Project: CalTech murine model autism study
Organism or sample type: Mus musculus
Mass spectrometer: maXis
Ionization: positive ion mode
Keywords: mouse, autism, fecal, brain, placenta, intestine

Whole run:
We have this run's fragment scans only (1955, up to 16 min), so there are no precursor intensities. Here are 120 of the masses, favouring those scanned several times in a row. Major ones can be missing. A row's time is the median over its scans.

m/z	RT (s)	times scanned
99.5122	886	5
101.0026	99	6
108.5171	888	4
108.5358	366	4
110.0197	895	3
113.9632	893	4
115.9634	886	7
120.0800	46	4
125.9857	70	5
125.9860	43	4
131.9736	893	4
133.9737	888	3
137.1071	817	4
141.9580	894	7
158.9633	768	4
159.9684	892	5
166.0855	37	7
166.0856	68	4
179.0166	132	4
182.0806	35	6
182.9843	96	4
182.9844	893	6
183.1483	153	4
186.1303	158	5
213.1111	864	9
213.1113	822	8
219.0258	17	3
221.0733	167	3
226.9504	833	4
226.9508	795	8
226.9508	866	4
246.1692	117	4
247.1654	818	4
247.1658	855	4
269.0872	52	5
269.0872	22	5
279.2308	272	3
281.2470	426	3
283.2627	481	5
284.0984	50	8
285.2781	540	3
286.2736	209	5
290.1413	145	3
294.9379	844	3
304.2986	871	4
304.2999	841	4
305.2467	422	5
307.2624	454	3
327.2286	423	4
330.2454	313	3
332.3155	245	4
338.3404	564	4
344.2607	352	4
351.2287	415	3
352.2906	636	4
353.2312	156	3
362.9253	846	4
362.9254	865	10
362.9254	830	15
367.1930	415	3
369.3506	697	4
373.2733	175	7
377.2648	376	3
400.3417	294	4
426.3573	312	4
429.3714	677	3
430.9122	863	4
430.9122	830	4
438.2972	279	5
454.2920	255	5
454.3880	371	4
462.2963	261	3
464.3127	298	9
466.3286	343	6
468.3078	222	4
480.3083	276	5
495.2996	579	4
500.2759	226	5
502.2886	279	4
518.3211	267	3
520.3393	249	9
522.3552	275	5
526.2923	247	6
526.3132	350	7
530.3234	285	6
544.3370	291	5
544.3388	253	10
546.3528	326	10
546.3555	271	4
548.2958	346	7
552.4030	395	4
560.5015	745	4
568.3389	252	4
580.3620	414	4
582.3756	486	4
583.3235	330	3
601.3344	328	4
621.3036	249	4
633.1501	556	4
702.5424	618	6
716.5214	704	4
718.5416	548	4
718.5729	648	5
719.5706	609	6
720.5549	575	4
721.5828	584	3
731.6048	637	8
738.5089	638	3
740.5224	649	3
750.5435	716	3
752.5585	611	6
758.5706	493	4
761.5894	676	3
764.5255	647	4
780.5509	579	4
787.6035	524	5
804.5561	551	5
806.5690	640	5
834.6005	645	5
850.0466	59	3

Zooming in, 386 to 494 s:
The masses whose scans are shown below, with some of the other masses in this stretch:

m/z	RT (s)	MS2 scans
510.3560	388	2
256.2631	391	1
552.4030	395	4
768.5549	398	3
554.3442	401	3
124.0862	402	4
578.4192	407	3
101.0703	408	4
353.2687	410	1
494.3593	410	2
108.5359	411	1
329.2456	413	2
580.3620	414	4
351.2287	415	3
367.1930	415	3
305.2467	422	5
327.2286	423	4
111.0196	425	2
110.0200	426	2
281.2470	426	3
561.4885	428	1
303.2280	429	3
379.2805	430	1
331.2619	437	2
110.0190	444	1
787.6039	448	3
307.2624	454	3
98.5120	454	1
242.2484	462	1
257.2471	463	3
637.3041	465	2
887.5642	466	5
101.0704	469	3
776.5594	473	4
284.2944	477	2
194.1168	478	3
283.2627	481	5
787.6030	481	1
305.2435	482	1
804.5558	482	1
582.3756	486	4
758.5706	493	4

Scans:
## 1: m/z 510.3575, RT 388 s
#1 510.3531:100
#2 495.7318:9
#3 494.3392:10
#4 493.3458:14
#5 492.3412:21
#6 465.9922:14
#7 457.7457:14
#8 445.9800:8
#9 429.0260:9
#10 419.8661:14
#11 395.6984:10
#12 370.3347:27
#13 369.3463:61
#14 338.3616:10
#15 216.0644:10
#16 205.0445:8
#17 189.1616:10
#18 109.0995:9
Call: Best ion formula, uncertain: C25H53NO7P+. This scan alone may not settle the call.

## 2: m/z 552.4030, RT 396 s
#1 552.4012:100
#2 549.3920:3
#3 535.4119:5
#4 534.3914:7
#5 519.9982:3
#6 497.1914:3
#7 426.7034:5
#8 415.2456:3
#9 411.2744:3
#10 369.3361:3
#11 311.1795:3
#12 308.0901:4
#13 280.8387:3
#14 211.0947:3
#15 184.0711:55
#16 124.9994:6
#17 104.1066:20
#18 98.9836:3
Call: C28H59NO7P+; most likely C28H58NO7P as [M+H]+. No structure assigned.

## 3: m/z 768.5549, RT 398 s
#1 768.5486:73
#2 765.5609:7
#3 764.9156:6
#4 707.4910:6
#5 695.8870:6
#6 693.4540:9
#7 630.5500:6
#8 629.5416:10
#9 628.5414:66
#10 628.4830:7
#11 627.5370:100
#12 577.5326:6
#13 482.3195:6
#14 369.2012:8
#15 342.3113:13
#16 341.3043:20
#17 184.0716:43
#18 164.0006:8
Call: Composition C43H79NO8P+; not identified further. Estimated probability 0.99.
Peaks: 768.5486 C43H79NO8P+ (precursor) | 628.5414 C37H75NO4P+ (C6H4O4 lost) | 369.2012 C16H34O7P+ | 341.3043 C21H41O3+

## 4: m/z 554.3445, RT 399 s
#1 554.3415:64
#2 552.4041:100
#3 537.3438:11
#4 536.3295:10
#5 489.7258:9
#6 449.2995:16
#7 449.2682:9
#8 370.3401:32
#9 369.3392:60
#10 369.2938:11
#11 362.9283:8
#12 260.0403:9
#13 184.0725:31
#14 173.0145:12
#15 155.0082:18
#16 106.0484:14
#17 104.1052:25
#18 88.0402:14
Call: Composition C26H53NO9P+; not identified further. This scan alone may not settle the call.

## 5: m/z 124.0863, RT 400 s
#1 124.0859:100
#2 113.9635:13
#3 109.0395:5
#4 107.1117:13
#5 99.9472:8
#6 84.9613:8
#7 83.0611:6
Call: Best ion formula, uncertain: C6H10N3+. This scan alone may not settle the call.

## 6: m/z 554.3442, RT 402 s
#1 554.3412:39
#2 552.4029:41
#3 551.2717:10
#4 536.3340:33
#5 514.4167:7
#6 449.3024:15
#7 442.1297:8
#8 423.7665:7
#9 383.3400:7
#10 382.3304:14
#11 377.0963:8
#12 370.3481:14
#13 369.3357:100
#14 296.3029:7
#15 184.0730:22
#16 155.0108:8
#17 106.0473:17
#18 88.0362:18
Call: Likely the lipid LPS 20:0 (C26H52NO9P, [M+H]+). Estimated probability 0.75.
Peaks: 554.3412 C26H53NO9P+ (precursor) | 536.3340 C26H51NO8P+ (H2O lost) | 449.3024 C23H46O6P+ (C3H7NO3 lost) | 382.3304 C23H44NO3+ (C3H9O6P lost) | 369.3357 C23H45O3+ (C3H8NO6P lost) | 184.0730 C5H15NO4P+ | 155.0108 C3H8O5P+

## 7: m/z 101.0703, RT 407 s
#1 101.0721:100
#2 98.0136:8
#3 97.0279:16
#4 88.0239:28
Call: C4H9N2O+; most likely C4H8N2O as [M+H]+. No structure assigned.

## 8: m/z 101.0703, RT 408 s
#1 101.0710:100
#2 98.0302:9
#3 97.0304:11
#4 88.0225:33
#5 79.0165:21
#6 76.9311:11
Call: C4H9N2O+; most likely C4H8N2O as [M+H]+. No structure assigned.

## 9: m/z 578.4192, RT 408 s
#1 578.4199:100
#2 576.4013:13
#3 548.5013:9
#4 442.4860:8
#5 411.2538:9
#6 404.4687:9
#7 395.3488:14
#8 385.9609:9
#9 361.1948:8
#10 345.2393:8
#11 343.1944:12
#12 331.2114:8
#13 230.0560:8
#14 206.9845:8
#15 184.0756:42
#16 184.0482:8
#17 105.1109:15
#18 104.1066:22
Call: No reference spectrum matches. No confident formula. By mass alone: 104.1066 C5H14NO+. Often a marker: 104.1066 (choline); isomers are possible.

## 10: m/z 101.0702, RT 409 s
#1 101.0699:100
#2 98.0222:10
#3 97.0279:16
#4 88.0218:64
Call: C4H9N2O+; most likely C4H8N2O as [M+H]+. No structure assigned.

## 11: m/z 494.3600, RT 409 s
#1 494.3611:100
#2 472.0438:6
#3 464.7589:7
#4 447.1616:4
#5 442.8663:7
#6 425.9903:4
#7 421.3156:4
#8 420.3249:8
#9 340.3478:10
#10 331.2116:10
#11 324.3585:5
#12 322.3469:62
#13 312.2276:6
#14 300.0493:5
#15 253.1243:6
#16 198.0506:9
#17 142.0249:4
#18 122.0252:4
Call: Best ion formula, uncertain: C25H53NO6P+. Estimated probability 0.87.
Peaks: 494.3611 C25H53NO6P+ (precursor) | 322.3469 C22H44N+ (C3H9O6P lost) | 312.2276 C14H35NO4P+ (C11H18O2 lost) | 142.0249 C2H9NO4P+

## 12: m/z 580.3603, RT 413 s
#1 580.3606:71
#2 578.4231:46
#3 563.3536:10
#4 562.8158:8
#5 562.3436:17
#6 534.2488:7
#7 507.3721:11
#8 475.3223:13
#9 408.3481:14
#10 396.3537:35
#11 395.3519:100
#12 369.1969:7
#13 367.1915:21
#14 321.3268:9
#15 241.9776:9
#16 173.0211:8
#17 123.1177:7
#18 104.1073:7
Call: Likely the lipid LPS 22:1 (C28H54NO9P, [M+H]+).

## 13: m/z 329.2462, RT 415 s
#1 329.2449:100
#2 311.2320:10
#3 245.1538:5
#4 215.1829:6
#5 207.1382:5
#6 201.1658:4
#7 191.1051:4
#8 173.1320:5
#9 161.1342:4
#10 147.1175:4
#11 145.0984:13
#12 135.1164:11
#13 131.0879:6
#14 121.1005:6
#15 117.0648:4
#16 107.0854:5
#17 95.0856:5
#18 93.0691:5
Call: Composition C22H33O2+; not identified further. This scan alone may not settle the call.

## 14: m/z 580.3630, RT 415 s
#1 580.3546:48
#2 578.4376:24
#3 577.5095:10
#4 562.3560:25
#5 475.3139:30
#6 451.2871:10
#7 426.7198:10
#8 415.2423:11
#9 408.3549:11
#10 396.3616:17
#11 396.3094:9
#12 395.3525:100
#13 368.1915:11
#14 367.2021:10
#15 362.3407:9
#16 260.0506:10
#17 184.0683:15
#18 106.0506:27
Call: Best ion formula, uncertain: C28H55NO9P+. This scan alone may not settle the call.

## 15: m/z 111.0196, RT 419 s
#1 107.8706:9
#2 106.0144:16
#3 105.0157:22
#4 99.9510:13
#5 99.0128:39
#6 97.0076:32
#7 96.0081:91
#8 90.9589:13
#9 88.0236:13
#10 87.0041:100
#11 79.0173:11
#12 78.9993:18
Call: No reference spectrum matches. No confident formula. By mass alone: 96.0081 C4H2NO2+.

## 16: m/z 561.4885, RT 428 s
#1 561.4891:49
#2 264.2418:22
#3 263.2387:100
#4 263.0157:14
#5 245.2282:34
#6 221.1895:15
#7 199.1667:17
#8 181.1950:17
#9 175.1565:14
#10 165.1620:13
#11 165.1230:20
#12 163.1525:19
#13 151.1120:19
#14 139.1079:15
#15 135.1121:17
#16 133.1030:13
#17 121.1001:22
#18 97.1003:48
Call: Best ion formula, uncertain: C36H65O4+.

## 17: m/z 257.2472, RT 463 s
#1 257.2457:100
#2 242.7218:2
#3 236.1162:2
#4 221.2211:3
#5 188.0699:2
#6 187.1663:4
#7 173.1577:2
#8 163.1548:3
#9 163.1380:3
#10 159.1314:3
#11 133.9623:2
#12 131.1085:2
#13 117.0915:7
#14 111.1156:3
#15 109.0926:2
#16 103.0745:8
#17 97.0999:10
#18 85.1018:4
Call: Composition C16H33O2+; not identified further.

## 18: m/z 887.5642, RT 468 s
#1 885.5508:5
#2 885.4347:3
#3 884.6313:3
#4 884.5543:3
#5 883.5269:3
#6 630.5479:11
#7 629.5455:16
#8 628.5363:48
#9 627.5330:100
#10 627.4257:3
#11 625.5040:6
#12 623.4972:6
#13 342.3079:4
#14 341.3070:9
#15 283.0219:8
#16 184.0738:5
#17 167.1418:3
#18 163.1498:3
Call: Likely the lipid PI 38:4 (C47H83O13P, [M+H]+). This scan alone may not settle the call. Estimated probability 0.75.
Peaks: 629.5455 C41H73O4+ | 627.5330 C41H71O4+ | 625.5040 C37H69O7+ | 623.4972 C34H72O7P+

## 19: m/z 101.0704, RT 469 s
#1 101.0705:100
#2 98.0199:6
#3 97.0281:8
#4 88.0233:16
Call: C4H9N2O+; most likely C4H8N2O as [M+H]+. No structure assigned.

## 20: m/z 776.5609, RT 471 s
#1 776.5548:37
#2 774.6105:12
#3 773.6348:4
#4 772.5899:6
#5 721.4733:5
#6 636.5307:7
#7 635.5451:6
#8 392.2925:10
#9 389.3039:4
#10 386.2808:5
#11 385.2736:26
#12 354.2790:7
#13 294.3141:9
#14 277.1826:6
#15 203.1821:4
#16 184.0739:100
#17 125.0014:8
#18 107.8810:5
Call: Composition C45H79NO7P+; not identified further. This scan alone may not settle the call.

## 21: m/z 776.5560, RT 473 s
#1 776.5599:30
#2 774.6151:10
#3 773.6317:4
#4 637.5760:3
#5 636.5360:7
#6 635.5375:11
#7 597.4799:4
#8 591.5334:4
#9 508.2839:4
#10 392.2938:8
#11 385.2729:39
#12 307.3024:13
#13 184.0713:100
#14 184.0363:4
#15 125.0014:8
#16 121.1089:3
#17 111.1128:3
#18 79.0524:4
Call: Composition C45H79NO7P+; not identified further. This scan alone may not settle the call.

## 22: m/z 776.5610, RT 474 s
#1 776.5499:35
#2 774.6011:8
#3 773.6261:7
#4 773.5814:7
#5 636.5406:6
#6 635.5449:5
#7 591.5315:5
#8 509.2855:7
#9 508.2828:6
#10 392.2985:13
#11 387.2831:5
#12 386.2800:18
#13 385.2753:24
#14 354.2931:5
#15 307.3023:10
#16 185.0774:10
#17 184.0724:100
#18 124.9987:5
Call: Tentatively the lipid PE O-40:7 (C45H78NO7P, [M+H]+). This scan alone may not settle the call. Estimated probability 0.69.
Peaks: 776.5499 C45H79NO7P+ (precursor) | 591.5315 C38H71O4+ (C7H8NO3P lost) | 508.2828 C27H43NO6P+ | 386.2800 C21H41NO3P+ | 385.2753 C28H35N+• | 184.0724 C5H15NO4P+ | 124.9987 C2H6O4P+

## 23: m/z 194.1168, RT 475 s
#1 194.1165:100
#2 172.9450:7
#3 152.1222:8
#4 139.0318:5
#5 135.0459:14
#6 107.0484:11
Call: Best ion formula, uncertain: C11H16NO2+.

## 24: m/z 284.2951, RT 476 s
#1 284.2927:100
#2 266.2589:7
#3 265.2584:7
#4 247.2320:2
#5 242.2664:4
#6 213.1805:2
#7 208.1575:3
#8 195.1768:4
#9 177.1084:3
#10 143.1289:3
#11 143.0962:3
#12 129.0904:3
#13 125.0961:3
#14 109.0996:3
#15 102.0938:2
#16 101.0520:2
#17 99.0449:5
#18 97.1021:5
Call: Best ion formula, uncertain: C18H38NO+.

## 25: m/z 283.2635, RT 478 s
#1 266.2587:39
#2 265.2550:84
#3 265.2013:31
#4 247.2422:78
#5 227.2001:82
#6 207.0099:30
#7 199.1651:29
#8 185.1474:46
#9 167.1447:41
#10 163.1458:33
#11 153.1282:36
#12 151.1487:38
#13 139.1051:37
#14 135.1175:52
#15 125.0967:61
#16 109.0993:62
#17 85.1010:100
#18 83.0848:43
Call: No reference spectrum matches. No confident formula. Neutral losses: 2 H2O to 247.2422, C4H8 to 227.2001. By mass alone: 85.1010 C6H13+, 83.0848 C6H11+.

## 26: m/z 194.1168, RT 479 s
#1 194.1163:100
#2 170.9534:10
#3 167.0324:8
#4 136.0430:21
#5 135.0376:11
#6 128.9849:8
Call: Best ion formula, uncertain: C11H16NO2+.

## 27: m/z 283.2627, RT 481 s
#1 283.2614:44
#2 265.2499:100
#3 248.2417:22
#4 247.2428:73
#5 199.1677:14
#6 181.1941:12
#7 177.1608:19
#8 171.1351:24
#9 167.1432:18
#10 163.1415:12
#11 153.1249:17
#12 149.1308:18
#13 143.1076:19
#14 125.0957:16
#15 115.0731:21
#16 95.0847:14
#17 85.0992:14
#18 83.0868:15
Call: Composition C18H35O2+; not identified further.

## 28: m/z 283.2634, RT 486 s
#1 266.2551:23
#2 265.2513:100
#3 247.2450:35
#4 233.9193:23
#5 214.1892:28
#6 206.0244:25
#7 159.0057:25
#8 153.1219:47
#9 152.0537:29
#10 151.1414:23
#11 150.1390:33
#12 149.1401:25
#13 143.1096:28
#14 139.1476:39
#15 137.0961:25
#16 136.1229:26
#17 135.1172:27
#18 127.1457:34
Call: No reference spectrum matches. No confident formula. Neutral losses: H2O to 265.2513. By mass alone: 139.1476 C10H19+.

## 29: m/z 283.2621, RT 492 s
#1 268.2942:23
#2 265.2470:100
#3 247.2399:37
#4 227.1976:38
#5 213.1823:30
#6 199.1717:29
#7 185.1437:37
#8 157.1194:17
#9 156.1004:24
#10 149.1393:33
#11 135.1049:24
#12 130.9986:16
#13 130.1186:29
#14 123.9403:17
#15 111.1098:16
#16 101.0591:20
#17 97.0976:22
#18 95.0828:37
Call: Best ion formula, uncertain: C18H35O2+. Some main peaks are unassigned, so the spectrum may be mixed.

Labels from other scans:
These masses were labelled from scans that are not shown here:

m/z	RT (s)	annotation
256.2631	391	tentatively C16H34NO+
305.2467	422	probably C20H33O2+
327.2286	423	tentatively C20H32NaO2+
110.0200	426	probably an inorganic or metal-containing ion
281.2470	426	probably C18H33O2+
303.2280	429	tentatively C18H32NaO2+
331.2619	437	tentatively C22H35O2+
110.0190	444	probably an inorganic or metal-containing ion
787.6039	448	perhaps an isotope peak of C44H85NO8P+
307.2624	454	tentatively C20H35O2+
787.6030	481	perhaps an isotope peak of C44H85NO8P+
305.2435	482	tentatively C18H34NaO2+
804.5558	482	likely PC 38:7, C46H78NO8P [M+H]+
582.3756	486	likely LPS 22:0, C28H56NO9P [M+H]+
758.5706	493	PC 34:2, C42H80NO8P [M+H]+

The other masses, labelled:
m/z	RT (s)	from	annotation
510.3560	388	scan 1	tentatively C25H53NO7P+
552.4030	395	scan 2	probably C28H58NO7P [M+H]+
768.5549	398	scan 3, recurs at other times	C43H79NO8P+ (perhaps background, or a peak's tail)
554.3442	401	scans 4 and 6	likely LPS 20:0, C26H52NO9P [M+H]+
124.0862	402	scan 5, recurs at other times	tentatively C6H10N3+ (perhaps background, or a peak's tail)
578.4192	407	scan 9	unknown
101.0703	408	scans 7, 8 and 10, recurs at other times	probably C4H8N2O [M+H]+ (perhaps background, or a peak's tail)
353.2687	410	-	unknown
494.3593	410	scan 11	tentatively C25H53NO6P+
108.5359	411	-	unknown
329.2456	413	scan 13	probably C22H33O2+
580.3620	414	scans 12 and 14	likely LPS 22:1, C28H54NO9P [M+H]+
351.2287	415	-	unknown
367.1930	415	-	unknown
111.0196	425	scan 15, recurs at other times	unknown (perhaps background, or a peak's tail)
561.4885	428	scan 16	tentatively C36H65O4+
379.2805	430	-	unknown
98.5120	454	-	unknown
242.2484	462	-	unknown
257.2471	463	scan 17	probably C16H33O2+
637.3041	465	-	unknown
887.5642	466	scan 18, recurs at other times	likely PI 38:4, C47H83O13P [M+H]+ (perhaps background, or a peak's tail)
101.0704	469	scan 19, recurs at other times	probably C4H8N2O [M+H]+ (perhaps background, or a peak's tail)
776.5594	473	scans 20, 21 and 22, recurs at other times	tentatively PE O-40:7, C45H78NO7P [M+H]+ (perhaps background, or a peak's tail)
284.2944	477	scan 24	tentatively C18H38NO+
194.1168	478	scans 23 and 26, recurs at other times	tentatively C11H16NO2+ (perhaps background, or a peak's tail)
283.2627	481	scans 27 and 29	probably C18H35O2+